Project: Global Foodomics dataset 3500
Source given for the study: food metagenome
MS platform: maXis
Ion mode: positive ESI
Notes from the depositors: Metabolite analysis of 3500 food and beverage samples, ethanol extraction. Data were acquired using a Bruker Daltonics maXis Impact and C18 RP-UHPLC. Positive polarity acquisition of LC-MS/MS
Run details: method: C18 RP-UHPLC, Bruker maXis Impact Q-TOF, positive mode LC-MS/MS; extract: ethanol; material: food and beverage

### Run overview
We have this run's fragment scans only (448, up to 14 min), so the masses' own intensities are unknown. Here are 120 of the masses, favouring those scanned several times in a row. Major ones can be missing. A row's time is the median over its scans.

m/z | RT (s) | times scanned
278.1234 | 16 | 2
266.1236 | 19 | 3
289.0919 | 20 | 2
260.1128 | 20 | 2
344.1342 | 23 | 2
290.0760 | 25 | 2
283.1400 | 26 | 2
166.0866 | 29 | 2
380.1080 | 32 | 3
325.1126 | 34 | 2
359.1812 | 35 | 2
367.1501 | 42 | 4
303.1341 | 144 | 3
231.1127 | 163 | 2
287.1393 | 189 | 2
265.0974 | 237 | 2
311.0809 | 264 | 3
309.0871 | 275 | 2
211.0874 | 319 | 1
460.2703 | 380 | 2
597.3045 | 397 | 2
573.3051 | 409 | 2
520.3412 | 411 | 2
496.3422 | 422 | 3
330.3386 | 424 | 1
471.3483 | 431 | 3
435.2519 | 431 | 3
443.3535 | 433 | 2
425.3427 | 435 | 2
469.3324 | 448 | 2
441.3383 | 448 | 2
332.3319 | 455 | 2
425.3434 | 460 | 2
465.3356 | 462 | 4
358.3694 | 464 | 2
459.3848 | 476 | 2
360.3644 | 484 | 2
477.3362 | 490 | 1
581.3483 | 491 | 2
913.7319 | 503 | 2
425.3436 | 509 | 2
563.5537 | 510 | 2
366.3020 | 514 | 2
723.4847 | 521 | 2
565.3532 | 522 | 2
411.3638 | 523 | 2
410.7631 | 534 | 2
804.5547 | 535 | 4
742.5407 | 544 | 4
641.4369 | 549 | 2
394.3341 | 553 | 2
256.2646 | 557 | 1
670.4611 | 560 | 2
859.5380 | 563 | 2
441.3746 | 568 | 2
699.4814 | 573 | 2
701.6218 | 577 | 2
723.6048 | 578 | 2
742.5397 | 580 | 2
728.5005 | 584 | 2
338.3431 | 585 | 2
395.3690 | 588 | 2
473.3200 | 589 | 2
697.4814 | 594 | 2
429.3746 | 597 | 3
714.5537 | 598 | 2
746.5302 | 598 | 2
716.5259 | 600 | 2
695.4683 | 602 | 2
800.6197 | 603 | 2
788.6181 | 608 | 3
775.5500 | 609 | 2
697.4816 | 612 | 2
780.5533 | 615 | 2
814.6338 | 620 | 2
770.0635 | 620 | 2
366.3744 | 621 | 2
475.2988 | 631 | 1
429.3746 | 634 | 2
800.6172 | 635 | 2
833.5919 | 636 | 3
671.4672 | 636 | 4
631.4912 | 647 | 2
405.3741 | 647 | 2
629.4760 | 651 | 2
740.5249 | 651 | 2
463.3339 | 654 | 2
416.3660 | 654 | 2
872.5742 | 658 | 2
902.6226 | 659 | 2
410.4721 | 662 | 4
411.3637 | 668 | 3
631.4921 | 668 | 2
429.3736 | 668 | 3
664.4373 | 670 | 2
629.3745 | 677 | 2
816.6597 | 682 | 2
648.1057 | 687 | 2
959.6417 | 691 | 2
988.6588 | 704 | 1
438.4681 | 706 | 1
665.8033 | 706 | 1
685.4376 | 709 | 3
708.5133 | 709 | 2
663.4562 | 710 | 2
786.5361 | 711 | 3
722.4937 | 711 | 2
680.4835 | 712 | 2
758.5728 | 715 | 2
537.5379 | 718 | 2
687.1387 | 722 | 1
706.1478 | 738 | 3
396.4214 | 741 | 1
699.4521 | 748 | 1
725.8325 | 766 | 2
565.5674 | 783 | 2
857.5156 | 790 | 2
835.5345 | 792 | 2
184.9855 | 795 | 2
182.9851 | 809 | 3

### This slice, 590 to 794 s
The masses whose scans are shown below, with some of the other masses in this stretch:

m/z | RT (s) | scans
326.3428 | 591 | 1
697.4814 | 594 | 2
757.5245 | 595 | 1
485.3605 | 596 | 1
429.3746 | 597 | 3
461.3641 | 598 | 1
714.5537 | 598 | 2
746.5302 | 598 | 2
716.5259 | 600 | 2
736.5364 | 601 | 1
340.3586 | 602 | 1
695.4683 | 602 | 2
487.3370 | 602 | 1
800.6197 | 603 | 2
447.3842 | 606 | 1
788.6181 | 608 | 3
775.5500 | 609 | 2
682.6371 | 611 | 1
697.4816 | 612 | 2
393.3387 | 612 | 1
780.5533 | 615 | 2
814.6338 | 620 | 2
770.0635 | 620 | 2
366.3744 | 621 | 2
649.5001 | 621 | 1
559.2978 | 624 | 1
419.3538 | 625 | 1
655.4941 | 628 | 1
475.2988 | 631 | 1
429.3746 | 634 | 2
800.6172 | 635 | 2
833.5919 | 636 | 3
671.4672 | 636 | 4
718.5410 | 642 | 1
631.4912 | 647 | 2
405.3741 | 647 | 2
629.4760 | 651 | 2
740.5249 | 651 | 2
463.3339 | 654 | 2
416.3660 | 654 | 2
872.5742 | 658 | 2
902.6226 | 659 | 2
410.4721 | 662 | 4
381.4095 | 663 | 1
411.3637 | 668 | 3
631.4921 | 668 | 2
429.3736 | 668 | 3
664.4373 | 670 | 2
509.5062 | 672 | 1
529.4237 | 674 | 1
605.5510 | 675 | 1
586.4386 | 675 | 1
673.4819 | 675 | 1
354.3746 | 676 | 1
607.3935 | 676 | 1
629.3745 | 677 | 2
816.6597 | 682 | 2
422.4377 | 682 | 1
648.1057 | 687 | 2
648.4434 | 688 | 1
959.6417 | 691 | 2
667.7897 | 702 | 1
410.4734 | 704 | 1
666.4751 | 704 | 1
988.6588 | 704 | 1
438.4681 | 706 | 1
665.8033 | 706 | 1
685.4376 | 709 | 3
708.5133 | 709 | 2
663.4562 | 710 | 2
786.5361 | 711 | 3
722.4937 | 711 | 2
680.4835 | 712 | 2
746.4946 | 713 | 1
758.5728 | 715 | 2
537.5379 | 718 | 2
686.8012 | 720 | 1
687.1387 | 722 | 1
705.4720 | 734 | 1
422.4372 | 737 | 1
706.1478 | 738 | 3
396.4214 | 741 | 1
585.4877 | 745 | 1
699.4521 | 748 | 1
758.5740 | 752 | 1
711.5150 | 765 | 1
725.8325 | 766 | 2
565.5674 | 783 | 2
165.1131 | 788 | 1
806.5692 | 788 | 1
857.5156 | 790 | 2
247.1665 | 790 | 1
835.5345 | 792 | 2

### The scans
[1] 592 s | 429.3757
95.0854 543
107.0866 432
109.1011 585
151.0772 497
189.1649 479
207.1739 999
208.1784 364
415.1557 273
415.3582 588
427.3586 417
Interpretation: Best ion formula, uncertain: C29H49O2+.
Assigned peaks:
  415.3582: C28H47O2+ loss of CH2
  207.1739: C14H23O+
  189.1649: C14H21+
  109.1011: C8H13+
  107.0866: C8H11+
  95.0854: C7H11+

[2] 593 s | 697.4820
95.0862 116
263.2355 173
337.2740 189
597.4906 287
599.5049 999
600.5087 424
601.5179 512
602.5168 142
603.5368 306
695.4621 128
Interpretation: Tentatively the lipid PA 36:4 (C39H69O8P, [M+H]+).
Assigned peaks:
  601.5179: C39H69O4+ loss of HO4P
  599.5049: C39H67O4+ loss of H3PO4
  597.4906: C39H65O4+
  337.2740: C21H37O3+
  95.0862: C7H11+

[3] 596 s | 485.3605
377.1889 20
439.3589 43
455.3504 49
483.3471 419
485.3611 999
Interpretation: Best ion formula, uncertain: C29H50NaO4+. Another ion of the same compound would help confirm this.

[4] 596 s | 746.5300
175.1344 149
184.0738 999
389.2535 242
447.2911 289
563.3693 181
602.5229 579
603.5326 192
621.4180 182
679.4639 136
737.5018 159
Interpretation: Tentative formulas, best first: C40H77NO9P+, score 0.10. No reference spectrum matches.

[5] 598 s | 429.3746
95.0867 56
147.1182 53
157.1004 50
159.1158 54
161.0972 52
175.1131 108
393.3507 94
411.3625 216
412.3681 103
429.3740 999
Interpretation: Ion C29H49O2+, likely [M+H]+ of C29H48O2; structure open.
Assigned peaks:
  429.3740: precursor
  411.3625: C29H47O+ loss of H2O
  393.3507: C29H45+ loss of 2 H2O
  175.1131: C12H15O+
  161.0972: C11H13O+
  147.1182: C11H15+
  95.0867: C7H11+
Chance of each structure for C29H48O2 [M+H]+:
  CCC(CCC(C)C1CCC2C3C(=O)C=C4CC(O)CCC4(C)C3CCC12C)C(C)C 12%
  CCC(CCC(C)C1CCC2C3C(C=O)=C4CC(O)CCC4(C)C3CCC12C)C(C)C 8%
  Stigmastane-3,6-dione, CCC(CCC(C)C1CCC2C3CC(=O)C4CC(=O)CCC4(C)C3CCC12C)C(C)C 4%
  other 76%

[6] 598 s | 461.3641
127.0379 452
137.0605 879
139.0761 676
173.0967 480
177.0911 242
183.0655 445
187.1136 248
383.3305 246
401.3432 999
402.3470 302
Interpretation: Composition C29H49O4+; not identified further.
Assigned peaks:
  401.3432: C27H45O2+ loss of C2H4O2
  383.3305: C27H43O+ loss of C2H6O3
  187.1136: C13H15O+
  183.0655: C9H11O4+
  177.0911: C11H13O2+
  173.0967: C12H13O+
  139.0761: C8H11O2+
  137.0605: C8H9O2+

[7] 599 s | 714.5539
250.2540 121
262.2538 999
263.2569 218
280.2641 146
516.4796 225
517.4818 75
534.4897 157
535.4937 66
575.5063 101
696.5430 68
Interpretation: Tentatively the lipid HexCer 34:2;O3 (C40H75NO9, [M+H]+).
Assigned peaks:
  696.5430: C40H74NO8+ loss of H2O
  575.5063: C37H67O4+
  534.4897: C34H64NO3+
  516.4796: C34H62NO2+
  280.2641: C18H34NO+
  262.2538: C18H32N+
  250.2540: C17H32N+

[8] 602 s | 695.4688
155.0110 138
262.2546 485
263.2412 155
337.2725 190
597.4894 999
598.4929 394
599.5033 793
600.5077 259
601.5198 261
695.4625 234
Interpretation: Best ion formula, uncertain: C39H68O8P+.
Assigned peaks:
  599.5033: C39H67O4+ loss of HO4P
  597.4894: C39H65O4+ loss of H3PO4
  337.2725: C21H37O3+
  155.0110: C3H8O5P+

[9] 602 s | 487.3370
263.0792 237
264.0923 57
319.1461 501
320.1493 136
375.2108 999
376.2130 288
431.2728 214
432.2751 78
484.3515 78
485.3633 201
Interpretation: Ion C30H48O3P+, likely [M+H]+ of C30H47O3P; structure open. Likely class: Benzene and substituted derivatives.
Assigned peaks:
  431.2728: C26H40O3P+ loss of C4H8
  375.2108: C22H32O3P+
  319.1461: C18H24O3P+
Chance of each structure for C30H47O3P [M+H]+:
  CCP(=O)(Oc1ccc(C(C)(C)C)cc1C(C)(C)C)Oc1ccc(C(C)(C)C)cc1C(C)(C)C (in silico) 8%
  bis(2,4-ditert-butyl-6-methylphenyl) hydrogen phosphite, Cc1cc(C(C)(C)C)cc(C(C)(C)C)c1OP(O)Oc1c(C)cc(C(C)(C)C)cc1C(C)(C)C 6%
  bis(2,4-ditert-butylphenyl) ethyl phosphite, CCOP(Oc1ccc(C(C)(C)C)cc1C(C)(C)C)Oc1ccc(C(C)(C)C)cc1C(C)(C)C 4%
  bis(2,6-ditert-butyl-4-methylphenyl) hydrogen phosphite, Cc1cc(C(C)(C)C)c(OP(O)Oc2c(C(C)(C)C)cc(C)cc2C(C)(C)C)c(C(C)(C)C)c1 4%
  other 78%

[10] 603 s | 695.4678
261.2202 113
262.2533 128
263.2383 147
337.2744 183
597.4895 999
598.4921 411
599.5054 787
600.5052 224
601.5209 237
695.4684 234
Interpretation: Ion C37H69NaO8P+, likely [M+Na]+ of C37H69O8P; structure open.
Assigned peaks:
  695.4684: precursor
  599.5054: C37H68NaO4+ loss of HO4P
  597.4895: C37H66NaO4+ loss of H3PO4
  263.2383: C18H31O+
  261.2202: C16H30NaO+

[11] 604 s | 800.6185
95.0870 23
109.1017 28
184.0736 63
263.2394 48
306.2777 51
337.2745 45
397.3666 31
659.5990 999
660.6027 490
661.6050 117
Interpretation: Composition C45H87NO8P+; not identified further. Likely class: Glycerophospholipids.
Assigned peaks:
  659.5990: C43H79O4+
  337.2745: C21H37O3+
  263.2394: C18H31O+
  184.0736: C5H15NO4P+

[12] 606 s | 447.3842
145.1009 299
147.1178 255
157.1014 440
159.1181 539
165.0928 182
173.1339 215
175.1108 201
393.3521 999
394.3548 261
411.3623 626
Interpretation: Ion C29H51O3+, likely [M+H]+ of C29H50O3; structure open. Likely class: Steroids and steroid derivatives.
Assigned peaks:
  411.3623: C29H47O+ loss of 2 H2O
  393.3521: C29H45+ loss of 3 H2O
  173.1339: C13H17+
  165.0928: C10H13O2+
  159.1181: C12H15+
  157.1014: C12H13+
  147.1178: C11H15+
  145.1009: C11H13+

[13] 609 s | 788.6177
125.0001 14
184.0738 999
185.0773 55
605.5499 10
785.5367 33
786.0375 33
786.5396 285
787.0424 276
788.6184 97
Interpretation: phosphatidylcholine; PC 36:1; C44H86NO8P; [M+H]+. Sum composition; the individual chains are not resolved.
Assigned peaks:
  788.6184: precursor
  184.0738: C5H15NO4P+

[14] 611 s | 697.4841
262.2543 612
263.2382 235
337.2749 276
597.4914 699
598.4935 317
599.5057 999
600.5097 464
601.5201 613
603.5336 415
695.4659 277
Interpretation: Tentatively the lipid PA 36:4 (C39H69O8P, [M+H]+).
Assigned peaks:
  601.5201: C39H69O4+ loss of HO4P
  599.5057: C39H67O4+ loss of H3PO4
  597.4914: C39H65O4+
  337.2749: C21H37O3+
  263.2382: C18H31O+

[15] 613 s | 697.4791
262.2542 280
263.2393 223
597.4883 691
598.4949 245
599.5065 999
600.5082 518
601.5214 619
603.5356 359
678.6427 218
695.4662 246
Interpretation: Tentatively the lipid PA 36:4 (C39H69O8P, [M+H]+).
Assigned peaks:
  601.5214: C39H69O4+ loss of HO4P
  599.5065: C39H67O4+ loss of H3PO4
  598.4949: C39H66O4+•
  597.4883: C39H65O4+
  263.2393: C18H31O+

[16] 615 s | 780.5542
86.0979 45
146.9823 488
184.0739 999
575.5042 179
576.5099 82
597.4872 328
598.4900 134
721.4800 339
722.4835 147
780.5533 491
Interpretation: Best ion formula, uncertain: C42H80NNaO8P+. Likely class: Glycerophospholipids.
Assigned peaks:
  780.5533: precursor
  721.4800: C39H71NaO8P+ loss of C3H9N
  146.9823: C2H5NaO4P+
  86.0979: C5H12N+

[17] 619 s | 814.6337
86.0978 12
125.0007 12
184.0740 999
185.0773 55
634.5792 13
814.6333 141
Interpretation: [M+H]+ of PC 38:2, C46H88NO8P (rule-based lipid annotation). Only the total of carbons and double bonds is known.
Assigned peaks:
  814.6333: precursor
  184.0740: C5H15NO4P+

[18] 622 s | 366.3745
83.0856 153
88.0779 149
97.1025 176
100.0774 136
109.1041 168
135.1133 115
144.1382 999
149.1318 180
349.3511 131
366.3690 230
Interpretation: Composition C24H48NO+; not identified further. A better scan would help confirm this.
Assigned peaks:
  144.1382: C8H18NO+
  97.1025: C7H13+
  83.0856: C6H11+

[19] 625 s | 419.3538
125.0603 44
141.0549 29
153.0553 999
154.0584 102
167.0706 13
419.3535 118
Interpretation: Ion C27H47O3+, likely [M+H]+ of C27H46O3; structure open.
Assigned peaks:
  419.3535: precursor
  153.0553: C8H9O3+
  125.0603: C7H9O2+
Chance of each structure for C27H46O3 [M+H]+:
  CCCCCCCCCCCCCCCCCCCCC1=CC(=O)C=C(OC)C1=O (in silico) 8%
  COc1c(O)cc(O)cc1CCC(C)CCCC(C)CCCC(C)CCC=C(C)C 4%
  other 88%

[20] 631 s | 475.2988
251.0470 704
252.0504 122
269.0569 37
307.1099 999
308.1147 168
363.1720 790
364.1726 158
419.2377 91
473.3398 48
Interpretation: Ion C28H44O4P+, likely [M+H]+ of C28H43O4P; structure open.
Assigned peaks:
  419.2377: C24H36O4P+ loss of C4H8
  363.1720: C20H28O4P+
  307.1099: C16H20O4P+
  251.0470: C12H12O4P+

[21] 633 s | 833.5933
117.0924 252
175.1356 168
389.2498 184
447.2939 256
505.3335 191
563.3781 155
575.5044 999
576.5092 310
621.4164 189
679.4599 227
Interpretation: Tentatively the lipid PC 40:7 (C48H82NO8P, [M+H]+). The selected precursor is its M+1 isotope peak.

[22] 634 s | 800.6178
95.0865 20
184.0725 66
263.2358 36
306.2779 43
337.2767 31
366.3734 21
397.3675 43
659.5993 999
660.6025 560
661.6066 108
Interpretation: Composition C45H87NO8P+; not identified further. Likely class: Glycerophospholipids.
Assigned peaks:
  659.5993: C43H79O4+
  397.3675: C25H49O3+

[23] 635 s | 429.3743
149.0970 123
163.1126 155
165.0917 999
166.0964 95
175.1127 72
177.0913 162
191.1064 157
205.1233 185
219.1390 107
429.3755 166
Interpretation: Composition C29H49O2+; not identified further.
Assigned peaks:
  429.3755: precursor
  219.1390: C14H19O2+
  205.1233: C13H17O2+
  191.1064: C12H15O2+
  177.0913: C11H13O2+
  175.1127: C12H15O+
  165.0917: C10H13O2+
  163.1126: C11H15O+
  149.0970: C10H13O+
Chance of each structure:
  Cc1c(C)c2c(c(C)c1O)C=CC(C)(CCCC(C)CCCC(C)CCCC(C)C)O2 as [M+H]+ 12%
  Tocopherylquinone, CC1=C(C)C(=O)C(CCC(C)(O)CCCC(C)CCCC(C)CCCC(C)C)=C(C)C1=O as [M+H-H2O]+ 9%
  Cc1c(C)c2c(c(C)c1O)CCC(C)(CCCC(C)CCCC(C)CCCC(C)(C)O)O2 as [M+H-H2O]+ 4%
  13-hydroxy-alpha-tocopherol, Cc1c(C)c2c(c(C)c1O)CCC(C)(CCCC(C)CCCC(C)CCCC(C)CO)O2 as [M+H-H2O]+ 3%
  other 72%

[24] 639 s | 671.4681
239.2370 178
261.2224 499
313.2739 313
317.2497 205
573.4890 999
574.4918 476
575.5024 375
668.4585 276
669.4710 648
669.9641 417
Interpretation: Ion C37H68O8P+, likely [M+H]+ of C37H67O8P; structure open.
Assigned peaks:
  575.5024: C37H67O4+ loss of HO4P
  573.4890: C37H65O4+ loss of H3PO4
  317.2497: C21H33O2+
  313.2739: C19H37O3+
  261.2224: C18H29O+
  239.2370: C16H31O+

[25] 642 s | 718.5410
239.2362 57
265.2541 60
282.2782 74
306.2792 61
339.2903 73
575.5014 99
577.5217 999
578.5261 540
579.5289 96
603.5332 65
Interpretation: phosphatidylethanolamine; PE 34:1; C39H76NO8P; [M+H]+. Sum composition; the individual chains are not resolved.
Assigned peaks:
  578.5261: C33H73NO4P+
  577.5217: C37H69O4+
  339.2903: C21H39O3+
  306.2792: C20H36NO+
  282.2782: C18H36NO+
  265.2541: C18H33O+
  239.2362: C16H31O+

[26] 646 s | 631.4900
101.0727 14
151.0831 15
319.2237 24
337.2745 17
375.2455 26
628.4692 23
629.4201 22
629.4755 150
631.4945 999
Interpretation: Composition C37H68NaO6+; not identified further.

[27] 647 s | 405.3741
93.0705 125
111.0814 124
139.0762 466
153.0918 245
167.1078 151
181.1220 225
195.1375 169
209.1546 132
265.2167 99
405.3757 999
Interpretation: Tentative formulas, best first: C27H49O2+, score 0.85. If C27H49O2+: fragment formulas: 265.2167 C17H29O2+, 209.1546 C13H21O2+, 195.1375 C12H19O2+, 181.1220 C11H17O2+, 167.1078 C10H15O2+, 153.0918 C9H13O2+, 139.0762 C8H11O2+, 111.0814 C7H11O+, 93.0705 C7H9+. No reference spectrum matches.

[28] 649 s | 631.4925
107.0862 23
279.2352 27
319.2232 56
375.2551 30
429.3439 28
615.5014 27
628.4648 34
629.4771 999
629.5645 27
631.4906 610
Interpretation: Composition C37H68NaO6+; not identified further. A better scan would help confirm this.

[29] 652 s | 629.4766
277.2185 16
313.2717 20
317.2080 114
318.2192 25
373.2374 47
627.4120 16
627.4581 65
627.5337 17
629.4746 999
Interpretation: Best ion formula, uncertain: C37H66NaO6+.
Assigned peaks:
  629.4746: precursor
  373.2374: C21H34NaO4+
  317.2080: C18H30NaO3+
  277.2185: C18H29O2+

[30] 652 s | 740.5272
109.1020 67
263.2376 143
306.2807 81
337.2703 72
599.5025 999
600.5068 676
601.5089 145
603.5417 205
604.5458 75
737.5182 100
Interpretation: phosphatidylethanolamine; PE 36:4; C41H74NO8P; [M+H]+.
Assigned peaks:
  603.5417: C39H71O4+
  599.5025: C39H67O4+
  306.2807: C20H36NO+
  263.2376: C18H31O+
  109.1020: C8H13+

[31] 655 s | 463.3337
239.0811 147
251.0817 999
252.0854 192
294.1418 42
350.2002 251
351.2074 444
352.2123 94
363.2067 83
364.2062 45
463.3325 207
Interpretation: [M+H]+ of C30H42N2O2; a weak lead is 1,4-bis(octylamino)anthracene-9,10-dione, CCCCCCCCNc1ccc(NCCCCCCCC)c2c1C(=O)c1ccccc1C2=O or something close to it.
Assigned peaks:
  463.3325: precursor
  363.2067: C23H27N2O2+
  351.2074: C22H27N2O2+
  350.2002: C22H26N2O2+•
  251.0817: C15H11N2O2+
  239.0811: C14H11N2O2+
Chance of each structure for C30H42N2O2 [M+H]+:
  1,4-bis(octylamino)anthracene-9,10-dione, CCCCCCCCNc1ccc(NCCCCCCCC)c2c1C(=O)c1ccccc1C2=O 26%
  1,4-bis(2-ethylhexylamino)anthracene-9,10-dione, CCCCC(CC)CNc1ccc(NCC(CC)CCCC)c2c1C(=O)c1ccccc1C2=O 26%
  other 48%

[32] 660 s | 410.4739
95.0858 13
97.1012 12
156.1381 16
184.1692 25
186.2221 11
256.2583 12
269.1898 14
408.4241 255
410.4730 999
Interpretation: Best ion formula, uncertain: C28H60N+. A better scan would help confirm this.

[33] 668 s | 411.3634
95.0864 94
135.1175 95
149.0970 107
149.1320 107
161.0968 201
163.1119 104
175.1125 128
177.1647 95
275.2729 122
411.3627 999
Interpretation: Composition C29H47O+; not identified further.
Assigned peaks:
  411.3627: precursor
  275.2729: C20H35+
  177.1647: C13H21+
  175.1125: C12H15O+
  163.1119: C11H15O+
  161.0968: C11H13O+
  149.1320: C11H17+
  149.0970: C10H13O+
  135.1175: C10H15+
  95.0864: C7H11+
Chance of each structure for C29H46O [M+H]+:
  Stigmasta-4,6-dien-3-one, CCC(CCC(C)C1CCC2C3C=CC4=CC(=O)CCC4(C)C3CCC12C)C(C)C 36%
  Stigmasta-3,5-dien-7-one, CCC(CCC(C)C1CCC2C3C(=O)C=C4C=CCCC4(C)C3CCC12C)C(C)C 6%
  other 58%

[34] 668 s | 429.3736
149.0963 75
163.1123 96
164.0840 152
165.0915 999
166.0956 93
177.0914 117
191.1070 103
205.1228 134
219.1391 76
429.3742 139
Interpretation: Composition C29H49O2+; not identified further. Likely class: Prenol lipids.
Assigned peaks:
  429.3742: precursor
  219.1391: C14H19O2+
  205.1228: C13H17O2+
  191.1070: C12H15O2+
  177.0914: C11H13O2+
  165.0915: C10H13O2+
  164.0840: C10H12O2+•
  163.1123: C11H15O+
  149.0963: C10H13O+

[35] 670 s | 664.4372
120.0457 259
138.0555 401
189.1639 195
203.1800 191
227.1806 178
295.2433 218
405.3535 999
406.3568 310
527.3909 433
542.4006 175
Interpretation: Ion C44H58NO4+, likely [M+H]+ of C44H57NO4; structure open.
Assigned peaks:
  542.4006: C37H52NO2+
  527.3909: C37H51O2+
  405.3535: C30H45+
  295.2433: C22H31+
  227.1806: C17H23+
  203.1800: C15H23+
  189.1639: C14H21+
  138.0555: C7H8NO2+
  120.0457: C7H6NO+
Chance of each structure:
  Zucchini factor B, CC1(COC(=O)c2ccccc2)CCC2(C)CCC3(C)C4=CCC5C(C)(CCC(OC(=O)c6ccc(N)cc6)C5(C)C)C4=CCC3(C)C2C1 as [M+H]+ 50%
  7-Epizucchini factor A, CC1(COC(=O)c2ccccc2)CCC2(C)CCC3(C)C4=C(CCC3(C)C2C1)C1(C)CCC(OC(=O)c2ccc(N)cc2)C(C)(C)C1CC4O as [M+H-H2O]+ 5%
  other 45%

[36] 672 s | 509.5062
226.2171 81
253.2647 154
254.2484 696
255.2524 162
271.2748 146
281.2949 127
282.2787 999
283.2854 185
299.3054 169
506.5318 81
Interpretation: Ion C32H65N2O2+, likely [M+H]+ of C32H64N2O2; structure open.
Assigned peaks:
  299.3054: C18H39N2O+
  282.2787: C18H36NO+
  281.2949: C18H37N2+
  271.2748: C16H35N2O+
  254.2484: C16H32NO+
  253.2647: C16H33N2+
  226.2171: C14H28NO+
Chance of each structure for C32H64N2O2 [M+H]+:
  N-[2-(tetradecanoylamino)ethyl]hexadecanamide, CCCCCCCCCCCCCCCC(=O)NCCNC(=O)CCCCCCCCCCCCC 50%
  other 50%

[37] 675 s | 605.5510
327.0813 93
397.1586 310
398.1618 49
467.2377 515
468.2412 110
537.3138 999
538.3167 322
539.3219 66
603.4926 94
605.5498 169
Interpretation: Best ion formula, uncertain: C39H73O4+. A better scan would help confirm this. Some main peaks are unassigned, so the spectrum may be mixed.

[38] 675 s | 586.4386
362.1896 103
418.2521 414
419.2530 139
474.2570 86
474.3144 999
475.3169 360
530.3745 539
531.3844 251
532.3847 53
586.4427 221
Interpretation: Ion C36H61NO3P+, likely [M+H]+ of C36H60NO3P; structure open.
Assigned peaks:
  586.4427: precursor
  531.3844: C32H54NO3P+•
  530.3745: C32H53NO3P+ loss of C4H8
  474.3144: C28H45NO3P+
  418.2521: C24H37NO3P+
  362.1896: C20H29NO3P+
Chance of each structure for C36H60NO3P [M+H]+:
  CCCCN(CCCC)P(=O)(Oc1ccc(C(C)(C)C)cc1C(C)(C)C)Oc1ccc(C(C)(C)C)cc1C(C)(C)C (in silico) 11%
  CC(C)(C)c1cc(C(C)(C)C)c(OP(N)(=O)Oc2c(C(C)(C)C)cc(C(C)(C)C)cc2C(C)(C)C)c(C(C)(C)C)c1 (in silico) 3%
  other 86%

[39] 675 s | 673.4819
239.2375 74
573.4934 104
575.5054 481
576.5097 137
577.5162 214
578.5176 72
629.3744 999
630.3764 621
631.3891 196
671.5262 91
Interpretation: Composition C37H70O8P+; not identified further. Some main peaks are unassigned, so the spectrum may be mixed.

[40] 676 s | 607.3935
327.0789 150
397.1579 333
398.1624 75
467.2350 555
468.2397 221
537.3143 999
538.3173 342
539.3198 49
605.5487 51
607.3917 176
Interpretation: Ion C38H56O4P+, likely [M+H]+ of C38H55O4P; structure open.
Assigned peaks:
  607.3917: precursor
  537.3143: C33H46O4P+ loss of C5H10
  467.2350: C28H36O4P+
  397.1579: C23H26O4P+
  327.0789: C18H16O4P+
Chance of each structure for C38H55O4P [M+H]+:
  CCC(C)(C)c1ccc(OP(=O)(Oc2ccccc2)Oc2ccc(C(C)(C)CC)cc2C(C)(C)CC)c(C(C)(C)CC)c1 (in silico) 10%
  CCC(C)(C)c1ccc(OP(=O)(Oc2ccc(C(C)(C)CC)cc2)Oc2ccc(C(C)(C)CC)cc2C(C)(C)CC)cc1 (in silico) 6%
  other 84%

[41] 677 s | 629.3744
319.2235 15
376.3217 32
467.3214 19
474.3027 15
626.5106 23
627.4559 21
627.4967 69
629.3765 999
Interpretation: Appears at about the same time as scan 40, and the two masses fit one molecule, C38H55O4P, as [M+H]+ there and [M+Na]+ here. So this ion is probably C38H55NaO4P+.

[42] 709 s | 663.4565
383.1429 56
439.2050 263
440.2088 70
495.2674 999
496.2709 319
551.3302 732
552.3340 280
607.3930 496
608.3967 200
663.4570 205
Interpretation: [M+H]+, C42H63O4P, CC(C)(C)c1ccc(OP(=O)(Oc2ccc(C(C)(C)C)cc2C(C)(C)C)Oc2ccc(C(C)(C)C)cc2C(C)(C)C)c(C(C)(C)C)c1, Tris(2,4-di-tert-butylphenyl)phosphate [level 2] Stereochemistry is not determined.
Assigned peaks:
  663.4570: precursor
  607.3930: C38H56O4P+ loss of C4H8
  551.3302: C34H48O4P+
  495.2674: C30H40O4P+
  439.2050: C26H32O4P+
  383.1429: C22H24O4P+

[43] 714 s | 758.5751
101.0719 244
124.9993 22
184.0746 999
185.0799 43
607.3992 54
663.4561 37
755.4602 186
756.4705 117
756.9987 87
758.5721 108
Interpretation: PC 34:2, C42H80NO8P, [M+H]+; phosphatidylcholine by its class-specific fragments. Only the total of carbons and double bonds is known.
Assigned peaks:
  758.5721: precursor
  184.0746: C5H15NO4P+

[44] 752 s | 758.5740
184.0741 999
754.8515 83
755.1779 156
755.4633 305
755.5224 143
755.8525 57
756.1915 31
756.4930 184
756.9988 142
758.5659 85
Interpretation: phosphatidylcholine; PC 34:2; C42H80NO8P; [M+H]+.
Assigned peaks:
  758.5659: precursor
  184.0741: C5H15NO4P+

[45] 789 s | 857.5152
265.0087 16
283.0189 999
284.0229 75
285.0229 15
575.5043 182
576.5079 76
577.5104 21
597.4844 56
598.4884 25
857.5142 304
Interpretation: Ion C43H79NaO13P+, likely [M+Na]+ of C43H79O13P; structure open.
Assigned peaks:
  857.5142: precursor
  283.0189: C6H13NaO9P+

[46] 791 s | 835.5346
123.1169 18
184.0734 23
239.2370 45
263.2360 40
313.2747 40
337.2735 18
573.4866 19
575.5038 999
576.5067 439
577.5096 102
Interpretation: Comes out with scan 45, and the two masses fit one molecule, C43H79O13P, as [M+Na]+ there and [M+H]+ here. Tentatively the lipid PI 34:2 (C43H79O13P, [M+H]+).
Assigned peaks:
  575.5038: C37H67O4+
  313.2747: C19H37O3+
  263.2360: C18H31O+
  239.2370: C16H31O+

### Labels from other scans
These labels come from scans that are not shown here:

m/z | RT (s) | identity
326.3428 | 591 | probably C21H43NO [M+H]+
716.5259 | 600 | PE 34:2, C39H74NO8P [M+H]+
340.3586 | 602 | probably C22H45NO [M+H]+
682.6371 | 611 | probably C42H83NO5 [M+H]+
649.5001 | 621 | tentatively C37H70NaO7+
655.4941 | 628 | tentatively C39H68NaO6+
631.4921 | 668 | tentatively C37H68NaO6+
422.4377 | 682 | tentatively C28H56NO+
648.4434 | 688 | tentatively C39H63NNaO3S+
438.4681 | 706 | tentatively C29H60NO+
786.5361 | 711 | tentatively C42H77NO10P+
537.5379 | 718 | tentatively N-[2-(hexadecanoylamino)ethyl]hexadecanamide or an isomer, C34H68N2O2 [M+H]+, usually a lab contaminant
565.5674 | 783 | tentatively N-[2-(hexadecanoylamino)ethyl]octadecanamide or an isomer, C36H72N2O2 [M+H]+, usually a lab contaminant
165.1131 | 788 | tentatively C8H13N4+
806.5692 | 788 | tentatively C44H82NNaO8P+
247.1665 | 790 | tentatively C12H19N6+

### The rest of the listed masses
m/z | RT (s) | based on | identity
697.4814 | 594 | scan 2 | tentatively PA 36:4, C39H69O8P [M+H]+
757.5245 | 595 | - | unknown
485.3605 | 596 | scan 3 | tentatively C29H50NaO4+
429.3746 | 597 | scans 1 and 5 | probably C29H48O2 [M+H]+
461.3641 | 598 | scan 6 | C29H49O4+
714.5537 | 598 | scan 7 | tentatively HexCer 34:2;O3, C40H75NO9 [M+H]+
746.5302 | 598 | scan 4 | unknown
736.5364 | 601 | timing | probably [M+Na]+ of the molecule that gives 714.5537 (tentatively HexCer 34:2;O3)
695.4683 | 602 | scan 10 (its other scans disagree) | probably C37H69O8P [M+Na]+
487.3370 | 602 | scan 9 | probably C30H47O3P [M+H]+
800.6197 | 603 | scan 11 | C45H87NO8P+
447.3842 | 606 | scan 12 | probably C29H50O3 [M+H]+
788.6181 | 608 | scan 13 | PC 36:1, C44H86NO8P [M+H]+
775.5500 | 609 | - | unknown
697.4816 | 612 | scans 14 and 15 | tentatively PA 36:4, C39H69O8P [M+H]+
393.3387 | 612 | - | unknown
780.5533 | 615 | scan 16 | tentatively C42H80NNaO8P+
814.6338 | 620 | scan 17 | PC 38:2, C46H88NO8P [M+H]+
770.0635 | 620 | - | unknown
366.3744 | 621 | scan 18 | probably C24H48NO+
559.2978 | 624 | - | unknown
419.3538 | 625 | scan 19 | probably C27H46O3 [M+H]+
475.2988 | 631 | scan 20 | probably C28H43O4P [M+H]+
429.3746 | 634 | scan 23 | C29H49O2+
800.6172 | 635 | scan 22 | C45H87NO8P+
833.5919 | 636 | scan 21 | perhaps an isotope peak of C48H83NO8P+
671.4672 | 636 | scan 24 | probably C37H67O8P [M+H]+
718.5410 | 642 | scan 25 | PE 34:1, C39H76NO8P [M+H]+
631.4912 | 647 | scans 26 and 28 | probably C37H68NaO6+
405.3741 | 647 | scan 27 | unknown
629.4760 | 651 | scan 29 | tentatively C37H66NaO6+
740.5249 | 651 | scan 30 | PE 36:4, C41H74NO8P [M+H]+
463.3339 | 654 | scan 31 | tentatively 1,4-bis(octylamino)anthracene-9,10-dione or an isomer, C30H42N2O2 [M+H]+, usually a lab contaminant
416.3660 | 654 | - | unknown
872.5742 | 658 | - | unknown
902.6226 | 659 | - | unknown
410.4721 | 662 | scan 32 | tentatively C28H60N+
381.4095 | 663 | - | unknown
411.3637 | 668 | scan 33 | C29H47O+
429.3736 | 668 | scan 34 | C29H49O2+
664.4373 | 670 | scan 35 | probably C44H57NO4 [M+H]+
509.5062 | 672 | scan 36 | probably C32H64N2O2 [M+H]+
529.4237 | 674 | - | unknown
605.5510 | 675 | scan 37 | tentatively C39H73O4+ (the spectrum may be mixed)
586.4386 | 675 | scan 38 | probably C36H60NO3P [M+H]+
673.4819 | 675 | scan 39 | probably C37H70O8P+ (the spectrum may be mixed)
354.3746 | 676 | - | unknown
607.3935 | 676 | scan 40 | probably C38H55O4P [M+H]+
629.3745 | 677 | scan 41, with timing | probably [M+Na]+ of the molecule that gives 607.3935 (C38H55O4P)
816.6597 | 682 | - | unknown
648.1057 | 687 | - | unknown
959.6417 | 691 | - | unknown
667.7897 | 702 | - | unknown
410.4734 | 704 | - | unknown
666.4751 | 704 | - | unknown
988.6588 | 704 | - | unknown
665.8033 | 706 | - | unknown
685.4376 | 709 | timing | probably [M+Na]+ of the molecule that gives 663.4562 (putatively Tris(2,4-di-tert-butylphenyl)phosphate), usually a lab contaminant
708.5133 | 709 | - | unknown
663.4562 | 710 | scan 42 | putatively Tris(2,4-di-tert-butylphenyl)phosphate, C42H63O4P [M+H]+, usually a lab contaminant
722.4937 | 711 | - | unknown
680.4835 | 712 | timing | probably [M+NH4]+ of the molecule that gives 663.4562 (putatively Tris(2,4-di-tert-butylphenyl)phosphate), usually a lab contaminant
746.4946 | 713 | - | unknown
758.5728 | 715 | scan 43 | PC 34:2, C42H80NO8P [M+H]+
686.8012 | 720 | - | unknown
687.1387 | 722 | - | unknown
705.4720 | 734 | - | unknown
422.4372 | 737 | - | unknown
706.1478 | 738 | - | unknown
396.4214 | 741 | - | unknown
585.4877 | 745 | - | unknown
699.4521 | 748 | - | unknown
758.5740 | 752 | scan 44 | PC 34:2, C42H80NO8P [M+H]+
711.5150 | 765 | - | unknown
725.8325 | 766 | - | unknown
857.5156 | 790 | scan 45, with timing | probably [M+Na]+ of the molecule that gives 835.5345 (tentatively PI 34:2)
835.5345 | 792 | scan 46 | tentatively PI 34:2, C43H79O13P [M+H]+

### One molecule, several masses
- At 598 s, 2 masses probably come from one molecule, tentatively HexCer 34:2;O3 (C40H75NO9): 714.5537 [M+H]+ and 736.5364 [M+Na]+.
- At 676 s, 2 masses probably come from one molecule, C38H55O4P: 607.3935 [M+H]+ and 629.3745 [M+Na]+.
- At 710 s, 3 masses probably come from one molecule, putatively Tris(2,4-di-tert-butylphenyl)phosphate (C42H63O4P), usually a lab contaminant: 663.4562 [M+H]+, 685.4376 [M+Na]+ and 680.4835 [M+NH4]+.
- At 792 s, 2 masses probably come from one molecule, tentatively PI 34:2 (C43H79O13P): 835.5345 [M+H]+ and 857.5156 [M+Na]+.